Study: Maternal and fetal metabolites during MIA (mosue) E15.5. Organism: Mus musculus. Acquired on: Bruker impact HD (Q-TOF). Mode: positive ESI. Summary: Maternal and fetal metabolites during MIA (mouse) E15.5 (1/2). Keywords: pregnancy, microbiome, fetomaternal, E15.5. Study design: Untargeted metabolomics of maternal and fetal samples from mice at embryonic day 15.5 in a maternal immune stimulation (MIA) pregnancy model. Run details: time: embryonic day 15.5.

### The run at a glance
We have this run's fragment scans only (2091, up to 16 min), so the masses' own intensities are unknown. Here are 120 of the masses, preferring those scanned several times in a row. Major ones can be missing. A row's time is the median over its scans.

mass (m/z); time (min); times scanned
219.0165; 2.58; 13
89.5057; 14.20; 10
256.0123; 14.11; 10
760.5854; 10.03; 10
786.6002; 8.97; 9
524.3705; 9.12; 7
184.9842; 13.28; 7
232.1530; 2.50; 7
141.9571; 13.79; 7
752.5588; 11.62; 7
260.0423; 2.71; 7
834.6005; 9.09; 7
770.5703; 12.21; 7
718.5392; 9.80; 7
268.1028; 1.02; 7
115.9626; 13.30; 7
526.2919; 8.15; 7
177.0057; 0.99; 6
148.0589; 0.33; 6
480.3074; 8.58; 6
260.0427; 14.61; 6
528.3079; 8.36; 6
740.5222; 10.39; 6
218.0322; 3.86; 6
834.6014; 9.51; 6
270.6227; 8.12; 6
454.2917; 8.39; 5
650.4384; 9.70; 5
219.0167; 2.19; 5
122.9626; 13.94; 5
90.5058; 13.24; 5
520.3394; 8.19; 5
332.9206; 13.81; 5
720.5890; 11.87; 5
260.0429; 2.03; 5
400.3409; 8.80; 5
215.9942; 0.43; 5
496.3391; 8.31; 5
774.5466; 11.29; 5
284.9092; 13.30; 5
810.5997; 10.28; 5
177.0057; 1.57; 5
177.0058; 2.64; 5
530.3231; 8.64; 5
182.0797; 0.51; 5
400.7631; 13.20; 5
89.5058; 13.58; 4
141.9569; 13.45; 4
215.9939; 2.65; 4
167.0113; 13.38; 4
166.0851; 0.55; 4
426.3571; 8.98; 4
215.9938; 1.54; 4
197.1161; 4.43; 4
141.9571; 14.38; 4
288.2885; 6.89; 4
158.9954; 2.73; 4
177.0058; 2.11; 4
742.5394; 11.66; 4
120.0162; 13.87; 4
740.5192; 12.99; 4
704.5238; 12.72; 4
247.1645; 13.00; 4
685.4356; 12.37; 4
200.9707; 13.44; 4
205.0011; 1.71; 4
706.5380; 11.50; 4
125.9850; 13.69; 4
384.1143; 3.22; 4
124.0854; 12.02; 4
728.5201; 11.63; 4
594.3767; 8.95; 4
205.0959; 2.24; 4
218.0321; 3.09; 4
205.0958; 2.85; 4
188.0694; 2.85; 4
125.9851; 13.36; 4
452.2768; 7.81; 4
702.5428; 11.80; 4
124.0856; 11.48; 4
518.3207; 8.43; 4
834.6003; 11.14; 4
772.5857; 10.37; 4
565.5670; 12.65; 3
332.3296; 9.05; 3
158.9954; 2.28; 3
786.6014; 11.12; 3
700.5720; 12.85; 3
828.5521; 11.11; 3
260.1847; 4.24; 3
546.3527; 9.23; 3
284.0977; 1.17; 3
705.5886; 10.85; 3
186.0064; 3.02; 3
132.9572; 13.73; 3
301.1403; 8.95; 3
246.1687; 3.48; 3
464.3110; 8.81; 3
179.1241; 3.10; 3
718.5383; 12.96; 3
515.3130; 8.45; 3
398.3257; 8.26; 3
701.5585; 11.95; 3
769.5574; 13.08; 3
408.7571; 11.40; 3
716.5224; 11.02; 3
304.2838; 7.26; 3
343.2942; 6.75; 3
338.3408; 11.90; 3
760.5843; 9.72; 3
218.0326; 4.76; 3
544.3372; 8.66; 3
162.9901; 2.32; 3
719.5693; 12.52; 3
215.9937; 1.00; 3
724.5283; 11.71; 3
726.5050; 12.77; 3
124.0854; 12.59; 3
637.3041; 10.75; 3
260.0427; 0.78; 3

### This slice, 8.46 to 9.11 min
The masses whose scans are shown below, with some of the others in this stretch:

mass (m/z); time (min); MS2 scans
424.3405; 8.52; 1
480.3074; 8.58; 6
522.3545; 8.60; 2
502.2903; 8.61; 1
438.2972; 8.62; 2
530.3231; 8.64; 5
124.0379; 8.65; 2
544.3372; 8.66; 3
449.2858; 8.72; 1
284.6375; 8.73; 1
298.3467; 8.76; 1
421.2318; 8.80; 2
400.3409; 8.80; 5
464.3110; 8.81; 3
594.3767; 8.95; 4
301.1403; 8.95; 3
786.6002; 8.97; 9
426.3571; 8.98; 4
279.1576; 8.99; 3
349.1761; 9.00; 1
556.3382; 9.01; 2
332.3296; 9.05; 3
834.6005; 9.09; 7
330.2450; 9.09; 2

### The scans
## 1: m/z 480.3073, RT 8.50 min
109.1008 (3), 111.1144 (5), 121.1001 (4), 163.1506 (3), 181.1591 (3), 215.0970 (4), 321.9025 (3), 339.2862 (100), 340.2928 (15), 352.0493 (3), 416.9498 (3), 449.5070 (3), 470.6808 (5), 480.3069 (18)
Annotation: LPE 18:1, C23H46NO7P, [M+H]+; lysophosphatidylethanolamine by its class-specific fragments.
Fragment ions: 480.3069: C23H47NO7P+ (precursor); 339.2862: C21H39O3+; 121.1001: C9H13+

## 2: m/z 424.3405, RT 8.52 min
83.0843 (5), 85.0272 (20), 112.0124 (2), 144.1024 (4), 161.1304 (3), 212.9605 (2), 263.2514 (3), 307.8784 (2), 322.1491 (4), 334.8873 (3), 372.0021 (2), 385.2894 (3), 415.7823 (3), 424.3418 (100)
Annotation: Tentative composition C25H46NO4+.

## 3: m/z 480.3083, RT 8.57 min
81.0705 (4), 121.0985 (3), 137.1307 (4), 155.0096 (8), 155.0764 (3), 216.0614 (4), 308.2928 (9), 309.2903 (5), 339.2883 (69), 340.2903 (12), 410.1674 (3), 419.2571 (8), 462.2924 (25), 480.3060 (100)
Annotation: Fragments are those of a lysophosphatidylethanolamine. Mass fits LPE 18:1, C23H46NO7P, as [M+H]+.
Fragment ions: 480.3060: C23H47NO7P+ (precursor); 462.2924: C23H45NO6P+ loss of H2O; 339.2883: C21H39O3+; 308.2928: C20H38NO+; 216.0614: C5H15NO6P+; 155.0096: C3H8O5P+; 137.1307: C10H17+; 81.0705: C6H9+

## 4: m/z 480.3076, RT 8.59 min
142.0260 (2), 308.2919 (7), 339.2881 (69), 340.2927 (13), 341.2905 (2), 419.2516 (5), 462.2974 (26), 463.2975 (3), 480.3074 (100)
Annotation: Lipid: LPE 18:1 (C23H46NO7P, [M+H]+). Double-bond position and branching are not determined.
Fragment ions: 480.3074: C23H47NO7P+ (precursor); 462.2974: C23H45NO6P+ loss of H2O; 419.2516: C21H40O6P+ loss of C2H7NO; 339.2881: C21H39O3+; 308.2919: C20H38NO+

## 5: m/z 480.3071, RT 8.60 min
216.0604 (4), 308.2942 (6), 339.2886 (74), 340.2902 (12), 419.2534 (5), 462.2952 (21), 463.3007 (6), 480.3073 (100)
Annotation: [M+H]+ of LPE 18:1, C23H46NO7P (rule-based lipid annotation).
Fragment ions: 480.3073: C23H47NO7P+ (precursor); 462.2952: C23H45NO6P+ loss of H2O; 419.2534: C21H40O6P+ loss of C2H7NO; 339.2886: C21H39O3+; 308.2942: C20H38NO+; 216.0604: C5H15NO6P+

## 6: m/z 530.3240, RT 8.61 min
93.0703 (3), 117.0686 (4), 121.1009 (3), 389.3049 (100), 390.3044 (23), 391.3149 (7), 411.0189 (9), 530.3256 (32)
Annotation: Fragments are those of a lysophosphatidylethanolamine. Mass fits LPE 22:4, C27H48NO7P, as [M+H]+. The chain is known only by its carbons and double bonds.
Fragment ions: 530.3256: C27H49NO7P+ (precursor); 391.3149: C25H43O3+; 389.3049: C25H41O3+; 117.0686: C9H9+

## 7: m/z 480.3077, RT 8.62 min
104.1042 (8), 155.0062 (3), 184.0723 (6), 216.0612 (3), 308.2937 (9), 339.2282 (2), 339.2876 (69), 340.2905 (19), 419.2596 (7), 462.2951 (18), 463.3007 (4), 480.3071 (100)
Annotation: The ion is C23H47NO7P+. Class: Glycerophospholipids.
Fragment ions: 480.3071: C23H47NO7P+ (precursor); 462.2951: C23H45NO6P+ loss of H2O; 339.2876: C21H39O3+; 308.2937: C20H38NO+; 184.0723: C5H15NO4P+

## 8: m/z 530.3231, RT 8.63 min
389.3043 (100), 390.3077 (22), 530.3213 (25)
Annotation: Fragments are those of a lysophosphatidylethanolamine. Mass fits LPE 22:4, C27H48NO7P, as [M+H]+. The chain is known only by its carbons and double bonds.
Fragment ions: 530.3213: C27H49NO7P+ (precursor); 389.3043: C25H41O3+

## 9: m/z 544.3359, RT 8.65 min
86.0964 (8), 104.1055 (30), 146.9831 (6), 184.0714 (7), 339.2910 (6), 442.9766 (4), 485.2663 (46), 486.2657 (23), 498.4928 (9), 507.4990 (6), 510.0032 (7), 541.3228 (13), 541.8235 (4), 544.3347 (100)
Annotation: Tentative composition C26H52NNaO7P+.

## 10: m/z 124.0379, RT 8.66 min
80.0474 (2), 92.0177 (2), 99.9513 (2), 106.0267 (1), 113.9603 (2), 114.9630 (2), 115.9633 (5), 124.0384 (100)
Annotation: Losses from the precursor: H2O to 106.0267, CO2 to 80.0474. Formula: undetermined. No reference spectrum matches.

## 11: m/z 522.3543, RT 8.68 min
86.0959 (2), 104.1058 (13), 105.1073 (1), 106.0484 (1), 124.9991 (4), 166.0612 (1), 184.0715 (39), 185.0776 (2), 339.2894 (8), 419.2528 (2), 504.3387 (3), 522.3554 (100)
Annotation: Lipid: LPC 18:1 (C26H52NO7P, [M+H]+).
Fragment ions: 522.3554: C26H53NO7P+ (precursor); 504.3387: C26H51NO6P+ loss of H2O; 419.2528: C21H40O6P+; 184.0715: C5H15NO4P+; 124.9991: C2H6O4P+; 104.1058: C5H14NO+; 86.0959: C5H12N+

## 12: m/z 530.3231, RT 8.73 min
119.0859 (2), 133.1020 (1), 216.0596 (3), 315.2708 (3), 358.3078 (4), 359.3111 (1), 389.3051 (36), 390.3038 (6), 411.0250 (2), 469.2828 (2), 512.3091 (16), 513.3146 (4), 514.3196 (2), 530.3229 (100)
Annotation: LPE 22:4, C27H48NO7P, [M+H]+; lysophosphatidylethanolamine by its class-specific fragments.
Fragment ions: 530.3229: C27H49NO7P+ (precursor); 512.3091: C27H47NO6P+ loss of H2O; 389.3051: C25H41O3+; 358.3078: C24H40NO+; 119.0859: C9H11+

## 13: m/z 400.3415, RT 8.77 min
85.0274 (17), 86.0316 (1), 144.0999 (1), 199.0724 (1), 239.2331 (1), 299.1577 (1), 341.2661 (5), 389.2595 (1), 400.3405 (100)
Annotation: CAR 16:0, C23H45NO4, [M+H]+; acylcarnitine by its class-specific fragments. The spectrum gives chain length, not branching or attachment site.
Fragment ions: 400.3405: C23H46NO4+ (precursor); 341.2661: C20H37O4+ loss of C3H9N; 239.2331: C16H31O+; 144.0999: C7H14NO2+; 85.0274: C4H5O2+

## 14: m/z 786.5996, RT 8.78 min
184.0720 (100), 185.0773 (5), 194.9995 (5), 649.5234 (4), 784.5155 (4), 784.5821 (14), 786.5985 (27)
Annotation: [M+H]+ of PC 36:2, C44H84NO8P (rule-based lipid annotation).
Fragment ions: 786.5985: C44H85NO8P+ (precursor); 184.0720: C5H15NO4P+

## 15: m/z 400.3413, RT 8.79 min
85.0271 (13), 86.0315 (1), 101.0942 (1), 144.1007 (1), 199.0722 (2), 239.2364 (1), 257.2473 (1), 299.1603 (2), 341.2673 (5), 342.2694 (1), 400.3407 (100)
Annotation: Fragments are those of a acylcarnitine. Mass fits CAR 16:0, C23H45NO4, as [M+H]+. Branching and the place of the chain on the backbone are not determined.
Fragment ions: 400.3407: C23H46NO4+ (precursor); 341.2673: C20H37O4+ loss of C3H9N; 257.2473: C16H33O2+; 239.2364: C16H31O+; 144.1007: C7H14NO2+; 101.0942: C6H13O+; 85.0271: C4H5O2+

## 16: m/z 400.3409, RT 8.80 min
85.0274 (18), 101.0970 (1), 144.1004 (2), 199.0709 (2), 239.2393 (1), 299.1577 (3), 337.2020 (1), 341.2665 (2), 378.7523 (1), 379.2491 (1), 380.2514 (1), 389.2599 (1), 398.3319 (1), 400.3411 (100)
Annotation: acylcarnitine; CAR 16:0; C23H45NO4; [M+H]+.
Fragment ions: 400.3411: C23H46NO4+ (precursor); 341.2665: C20H37O4+ loss of C3H9N; 144.1004: C7H14NO2+; 85.0274: C4H5O2+

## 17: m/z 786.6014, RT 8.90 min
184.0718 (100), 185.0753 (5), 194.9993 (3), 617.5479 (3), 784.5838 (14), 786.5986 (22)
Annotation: [M+H]+ of PC 36:2, C44H84NO8P (rule-based lipid annotation).
Fragment ions: 786.5986: C44H85NO8P+ (precursor); 184.0718: C5H15NO4P+

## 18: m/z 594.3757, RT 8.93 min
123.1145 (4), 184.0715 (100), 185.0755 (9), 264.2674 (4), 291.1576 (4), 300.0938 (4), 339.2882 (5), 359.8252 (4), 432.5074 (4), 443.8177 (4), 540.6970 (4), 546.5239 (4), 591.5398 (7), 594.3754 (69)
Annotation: Likely formula C29H56NO9P ([M+H]+, ion C29H57NO9P+). Class: Glycerophospholipids.
Fragment ions: 594.3754: C29H57NO9P+ (precursor); 339.2882: C21H39O3+; 184.0715: C5H15NO4P+

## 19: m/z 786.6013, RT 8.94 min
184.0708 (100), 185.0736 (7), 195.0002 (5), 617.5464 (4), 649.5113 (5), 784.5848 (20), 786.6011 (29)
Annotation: Lipid: PC 36:2 (C44H84NO8P, [M+H]+). Sum composition; the individual chains are not resolved.
Fragment ions: 786.6011: C44H85NO8P+ (precursor); 617.5464: C40H73O4+; 184.0708: C5H15NO4P+

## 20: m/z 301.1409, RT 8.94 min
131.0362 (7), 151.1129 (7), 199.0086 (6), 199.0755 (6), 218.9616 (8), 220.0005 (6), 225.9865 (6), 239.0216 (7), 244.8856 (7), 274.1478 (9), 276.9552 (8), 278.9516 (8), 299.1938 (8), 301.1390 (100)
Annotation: Tentative composition C16H22NaO4+. This ion alone may not settle the call.

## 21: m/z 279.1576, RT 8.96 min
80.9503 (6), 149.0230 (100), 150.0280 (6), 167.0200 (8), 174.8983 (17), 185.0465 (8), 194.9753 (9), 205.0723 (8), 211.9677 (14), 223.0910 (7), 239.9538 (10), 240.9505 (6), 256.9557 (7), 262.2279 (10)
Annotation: Likely formula C16H22O4 ([M+H]+, ion C16H23O4+). Class: Benzene and substituted derivatives.
Possible structures for C16H22O4 [M+H]+ (probability): Dibutyl phthalate, CCCCOC(=O)c1ccccc1C(=O)OCCCC, p=0.10; something else, p=0.90
Fragment ions: 149.0230: C8H5O3+

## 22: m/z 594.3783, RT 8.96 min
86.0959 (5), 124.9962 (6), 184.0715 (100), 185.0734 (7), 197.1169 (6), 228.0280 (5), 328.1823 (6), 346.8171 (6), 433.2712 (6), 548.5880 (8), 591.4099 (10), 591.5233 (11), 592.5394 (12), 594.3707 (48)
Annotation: Likely formula C29H56NO9P ([M+H]+, ion C29H57NO9P+). A better scan would help confirm this.
Fragment ions: 594.3707: C29H57NO9P+ (precursor); 433.2712: C22H42O6P+; 197.1169: C11H17O3+; 184.0715: C5H15NO4P+; 86.0959: C5H12N+

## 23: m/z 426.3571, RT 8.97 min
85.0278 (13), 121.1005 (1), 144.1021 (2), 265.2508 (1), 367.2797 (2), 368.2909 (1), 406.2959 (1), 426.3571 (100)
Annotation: [M+H]+ of CAR 18:1, C25H47NO4 (rule-based lipid annotation). Double-bond position and branching are not determined.
Fragment ions: 426.3571: C25H48NO4+ (precursor); 367.2797: C22H39O4+ loss of C3H9N; 265.2508: C18H33O+; 144.1021: C7H14NO2+; 121.1005: C9H13+; 85.0278: C4H5O2+

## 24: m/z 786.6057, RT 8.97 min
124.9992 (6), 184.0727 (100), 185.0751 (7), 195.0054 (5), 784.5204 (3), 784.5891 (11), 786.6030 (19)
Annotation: The ion is C44H85NO8P+. Class: Glycerophospholipids.
Fragment ions: 786.6030: C44H85NO8P+ (precursor); 184.0727: C5H15NO4P+; 124.9992: C2H6O4P+

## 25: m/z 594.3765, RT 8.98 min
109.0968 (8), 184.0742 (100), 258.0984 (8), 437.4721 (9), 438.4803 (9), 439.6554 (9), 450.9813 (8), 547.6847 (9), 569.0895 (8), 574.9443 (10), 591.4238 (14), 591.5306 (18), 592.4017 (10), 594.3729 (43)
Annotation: A weak lead: PC 21:1;O, C29H56NO9P, [M+H]+.

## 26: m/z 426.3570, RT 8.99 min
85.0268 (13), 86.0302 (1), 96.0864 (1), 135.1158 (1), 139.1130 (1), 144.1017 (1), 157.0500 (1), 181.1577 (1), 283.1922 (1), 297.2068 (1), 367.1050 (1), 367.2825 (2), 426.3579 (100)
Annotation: Fragments are those of a acylcarnitine. Mass fits CAR 18:1, C25H47NO4, as [M+H]+. The chain is known only by its carbons and double bonds.
Fragment ions: 426.3579: C25H48NO4+ (precursor); 367.2825: C22H39O4+ loss of C3H9N; 181.1577: C12H21O+; 144.1017: C7H14NO2+; 135.1158: C10H15+; 85.0268: C4H5O2+

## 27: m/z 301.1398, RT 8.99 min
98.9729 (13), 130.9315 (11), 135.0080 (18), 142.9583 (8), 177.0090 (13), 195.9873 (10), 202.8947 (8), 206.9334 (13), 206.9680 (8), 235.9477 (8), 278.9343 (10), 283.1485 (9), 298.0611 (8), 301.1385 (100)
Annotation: Appears at about the same time as scan 21, and the two masses fit one molecule, C16H22O4, as [M+H]+ there and [M+Na]+ here. So this ion is probably C16H22NaO4+.

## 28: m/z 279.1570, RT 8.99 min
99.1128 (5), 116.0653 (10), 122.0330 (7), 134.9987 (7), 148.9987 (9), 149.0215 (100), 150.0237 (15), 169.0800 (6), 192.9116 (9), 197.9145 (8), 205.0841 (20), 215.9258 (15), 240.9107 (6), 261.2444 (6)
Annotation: Tentatively Dibutyl phthalate, CCCCOC(=O)c1ccccc1C(=O)OCCCC or a related isomer (C16H22O4, [M+H]+). Class: Benzene and substituted derivatives.
Possible structures for C16H22O4 [M+H]+ (probability): Dibutyl phthalate, CCCCOC(=O)c1ccccc1C(=O)OCCCC, p=0.26; Butyl isobutyl phthalate, CCCCOC(=O)c1ccccc1C(=O)OCC(C)C, p=0.09; something else, p=0.65
Fragment ions: 205.0841: C12H13O3+ loss of C4H10O; 149.0215: C8H5O3+

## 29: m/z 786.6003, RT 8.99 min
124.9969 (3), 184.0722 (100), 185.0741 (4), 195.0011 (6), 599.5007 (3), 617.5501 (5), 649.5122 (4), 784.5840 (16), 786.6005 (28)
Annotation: Lipid: PC 36:2 (C44H84NO8P, [M+H]+). Sum composition; the individual chains are not resolved.
Fragment ions: 786.6005: C44H85NO8P+ (precursor); 617.5501: C40H73O4+; 184.0722: C5H15NO4P+

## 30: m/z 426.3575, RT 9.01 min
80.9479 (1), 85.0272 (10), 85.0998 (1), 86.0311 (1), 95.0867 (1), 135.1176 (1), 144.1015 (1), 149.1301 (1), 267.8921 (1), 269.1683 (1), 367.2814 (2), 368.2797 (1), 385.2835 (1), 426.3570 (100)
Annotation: acylcarnitine; CAR 18:1; C25H47NO4; [M+H]+.
Fragment ions: 426.3570: C25H48NO4+ (precursor); 368.2797: C21H38NO4+ loss of C4H10; 367.2814: C22H39O4+ loss of C3H9N; 149.1301: C11H17+; 144.1015: C7H14NO2+; 85.0998: C6H13+; 85.0272: C4H5O2+

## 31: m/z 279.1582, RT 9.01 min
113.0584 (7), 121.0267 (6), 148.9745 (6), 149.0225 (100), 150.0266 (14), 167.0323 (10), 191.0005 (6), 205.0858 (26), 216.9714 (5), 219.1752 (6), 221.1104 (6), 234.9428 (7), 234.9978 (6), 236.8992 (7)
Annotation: Likely formula C16H22O4 ([M+H]+, ion C16H23O4+). Class: Benzene and substituted derivatives. A better scan would help confirm this.
Possible structures for C16H22O4 [M+H]+ (probability): Dibutyl phthalate, CCCCOC(=O)c1ccccc1C(=O)OCCCC, p=0.20; Diisobutyl phthalate, CC(C)COC(=O)c1ccccc1C(=O)OCC(C)C, p=0.09; Butyl isobutyl phthalate, CCCCOC(=O)c1ccccc1C(=O)OCC(C)C, p=0.04; Octyl hydrogen phthalate, CCCCCCCCOC(=O)c1ccccc1C(=O)O, p=0.03; something else, p=0.64
Fragment ions: 205.0858: C12H13O3+ loss of C4H10O; 167.0323: C8H7O4+; 149.0225: C8H5O3+; 121.0267: C7H5O2+; 113.0584: C6H9O2+

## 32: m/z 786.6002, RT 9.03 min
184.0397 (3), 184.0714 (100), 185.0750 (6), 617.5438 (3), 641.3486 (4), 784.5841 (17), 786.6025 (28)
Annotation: [M+H]+ of PC 36:2, C44H84NO8P (rule-based lipid annotation). Sum composition; the individual chains are not resolved.
Fragment ions: 786.6025: C44H85NO8P+ (precursor); 184.0714: C5H15NO4P+

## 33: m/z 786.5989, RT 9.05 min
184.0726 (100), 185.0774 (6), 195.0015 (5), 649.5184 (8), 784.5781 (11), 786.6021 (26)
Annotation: Lipid: PC 36:2 (C44H84NO8P, [M+H]+).
Fragment ions: 786.6021: C44H85NO8P+ (precursor); 649.5184: C43H69O4+; 184.0726: C5H15NO4P+

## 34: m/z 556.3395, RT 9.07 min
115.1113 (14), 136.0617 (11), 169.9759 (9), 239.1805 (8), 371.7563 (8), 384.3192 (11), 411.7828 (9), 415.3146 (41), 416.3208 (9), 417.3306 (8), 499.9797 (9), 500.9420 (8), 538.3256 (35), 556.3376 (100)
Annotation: [M+H]+ of LPE 24:5, C29H50NO7P (rule-based lipid annotation).
Fragment ions: 556.3376: C29H51NO7P+ (precursor); 538.3256: C29H49NO6P+ loss of H2O; 417.3306: C27H45O3+; 415.3146: C27H43O3+; 115.1113: C7H15O+

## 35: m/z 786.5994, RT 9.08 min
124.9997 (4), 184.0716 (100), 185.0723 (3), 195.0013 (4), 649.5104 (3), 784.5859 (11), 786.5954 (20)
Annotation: Fragments are those of a phosphatidylcholine. Mass fits PC 36:2, C44H84NO8P, as [M+H]+. Sum composition; the individual chains are not resolved.
Fragment ions: 786.5954: C44H85NO8P+ (precursor); 184.0716: C5H15NO4P+

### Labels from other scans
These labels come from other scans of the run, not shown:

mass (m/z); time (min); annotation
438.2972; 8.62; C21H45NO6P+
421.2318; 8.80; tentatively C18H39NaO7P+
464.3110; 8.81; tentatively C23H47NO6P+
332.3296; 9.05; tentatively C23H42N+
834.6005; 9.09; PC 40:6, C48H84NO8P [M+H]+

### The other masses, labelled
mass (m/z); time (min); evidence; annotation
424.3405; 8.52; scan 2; tentatively C25H46NO4+
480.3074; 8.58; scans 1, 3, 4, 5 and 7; LPE 18:1, C23H46NO7P [M+H]+
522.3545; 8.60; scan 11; LPC 18:1, C26H52NO7P [M+H]+
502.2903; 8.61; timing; probably [M+Na]+ of the molecule that gives 480.3074 (LPE 18:1)
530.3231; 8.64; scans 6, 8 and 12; LPE 22:4, C27H48NO7P [M+H]+
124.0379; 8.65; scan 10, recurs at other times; unlabelled (perhaps background, or a peak's tail)
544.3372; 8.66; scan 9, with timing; probably [M+Na]+ of the molecule that gives 522.3545 (LPC 18:1)
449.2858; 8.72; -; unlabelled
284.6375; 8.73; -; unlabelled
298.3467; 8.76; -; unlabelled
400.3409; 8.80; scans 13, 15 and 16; CAR 16:0, C23H45NO4 [M+H]+
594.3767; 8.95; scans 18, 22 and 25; tentatively PC 21:1;O, C29H56NO9P [M+H]+
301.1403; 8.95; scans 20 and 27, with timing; probably [M+Na]+ of the molecule that gives 279.1576 (tentatively Dibutyl phthalate or an isomer), usually a lab contaminant
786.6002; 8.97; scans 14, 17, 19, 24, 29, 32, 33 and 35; PC 36:2, C44H84NO8P [M+H]+
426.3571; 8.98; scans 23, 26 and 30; CAR 18:1, C25H47NO4 [M+H]+
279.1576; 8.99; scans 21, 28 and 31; tentatively Dibutyl phthalate or an isomer, C16H22O4 [M+H]+, usually a lab contaminant
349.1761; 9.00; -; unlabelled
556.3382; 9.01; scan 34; LPE 24:5, C29H50NO7P [M+H]+
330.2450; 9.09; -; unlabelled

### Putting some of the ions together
- At 8.58 min, 2 masses probably come from one molecule, LPE 18:1 (C23H46NO7P): 480.3074 [M+H]+ and 502.2903 [M+Na]+.
- At 8.60 min, 2 masses probably come from one molecule, LPC 18:1 (C26H52NO7P): 522.3545 [M+H]+ and 544.3372 [M+Na]+.
- At 8.99 min, 2 masses probably come from one molecule, tentatively Dibutyl phthalate or an isomer (C16H22O4), usually a lab contaminant: 279.1576 [M+H]+ and 301.1403 [M+Na]+.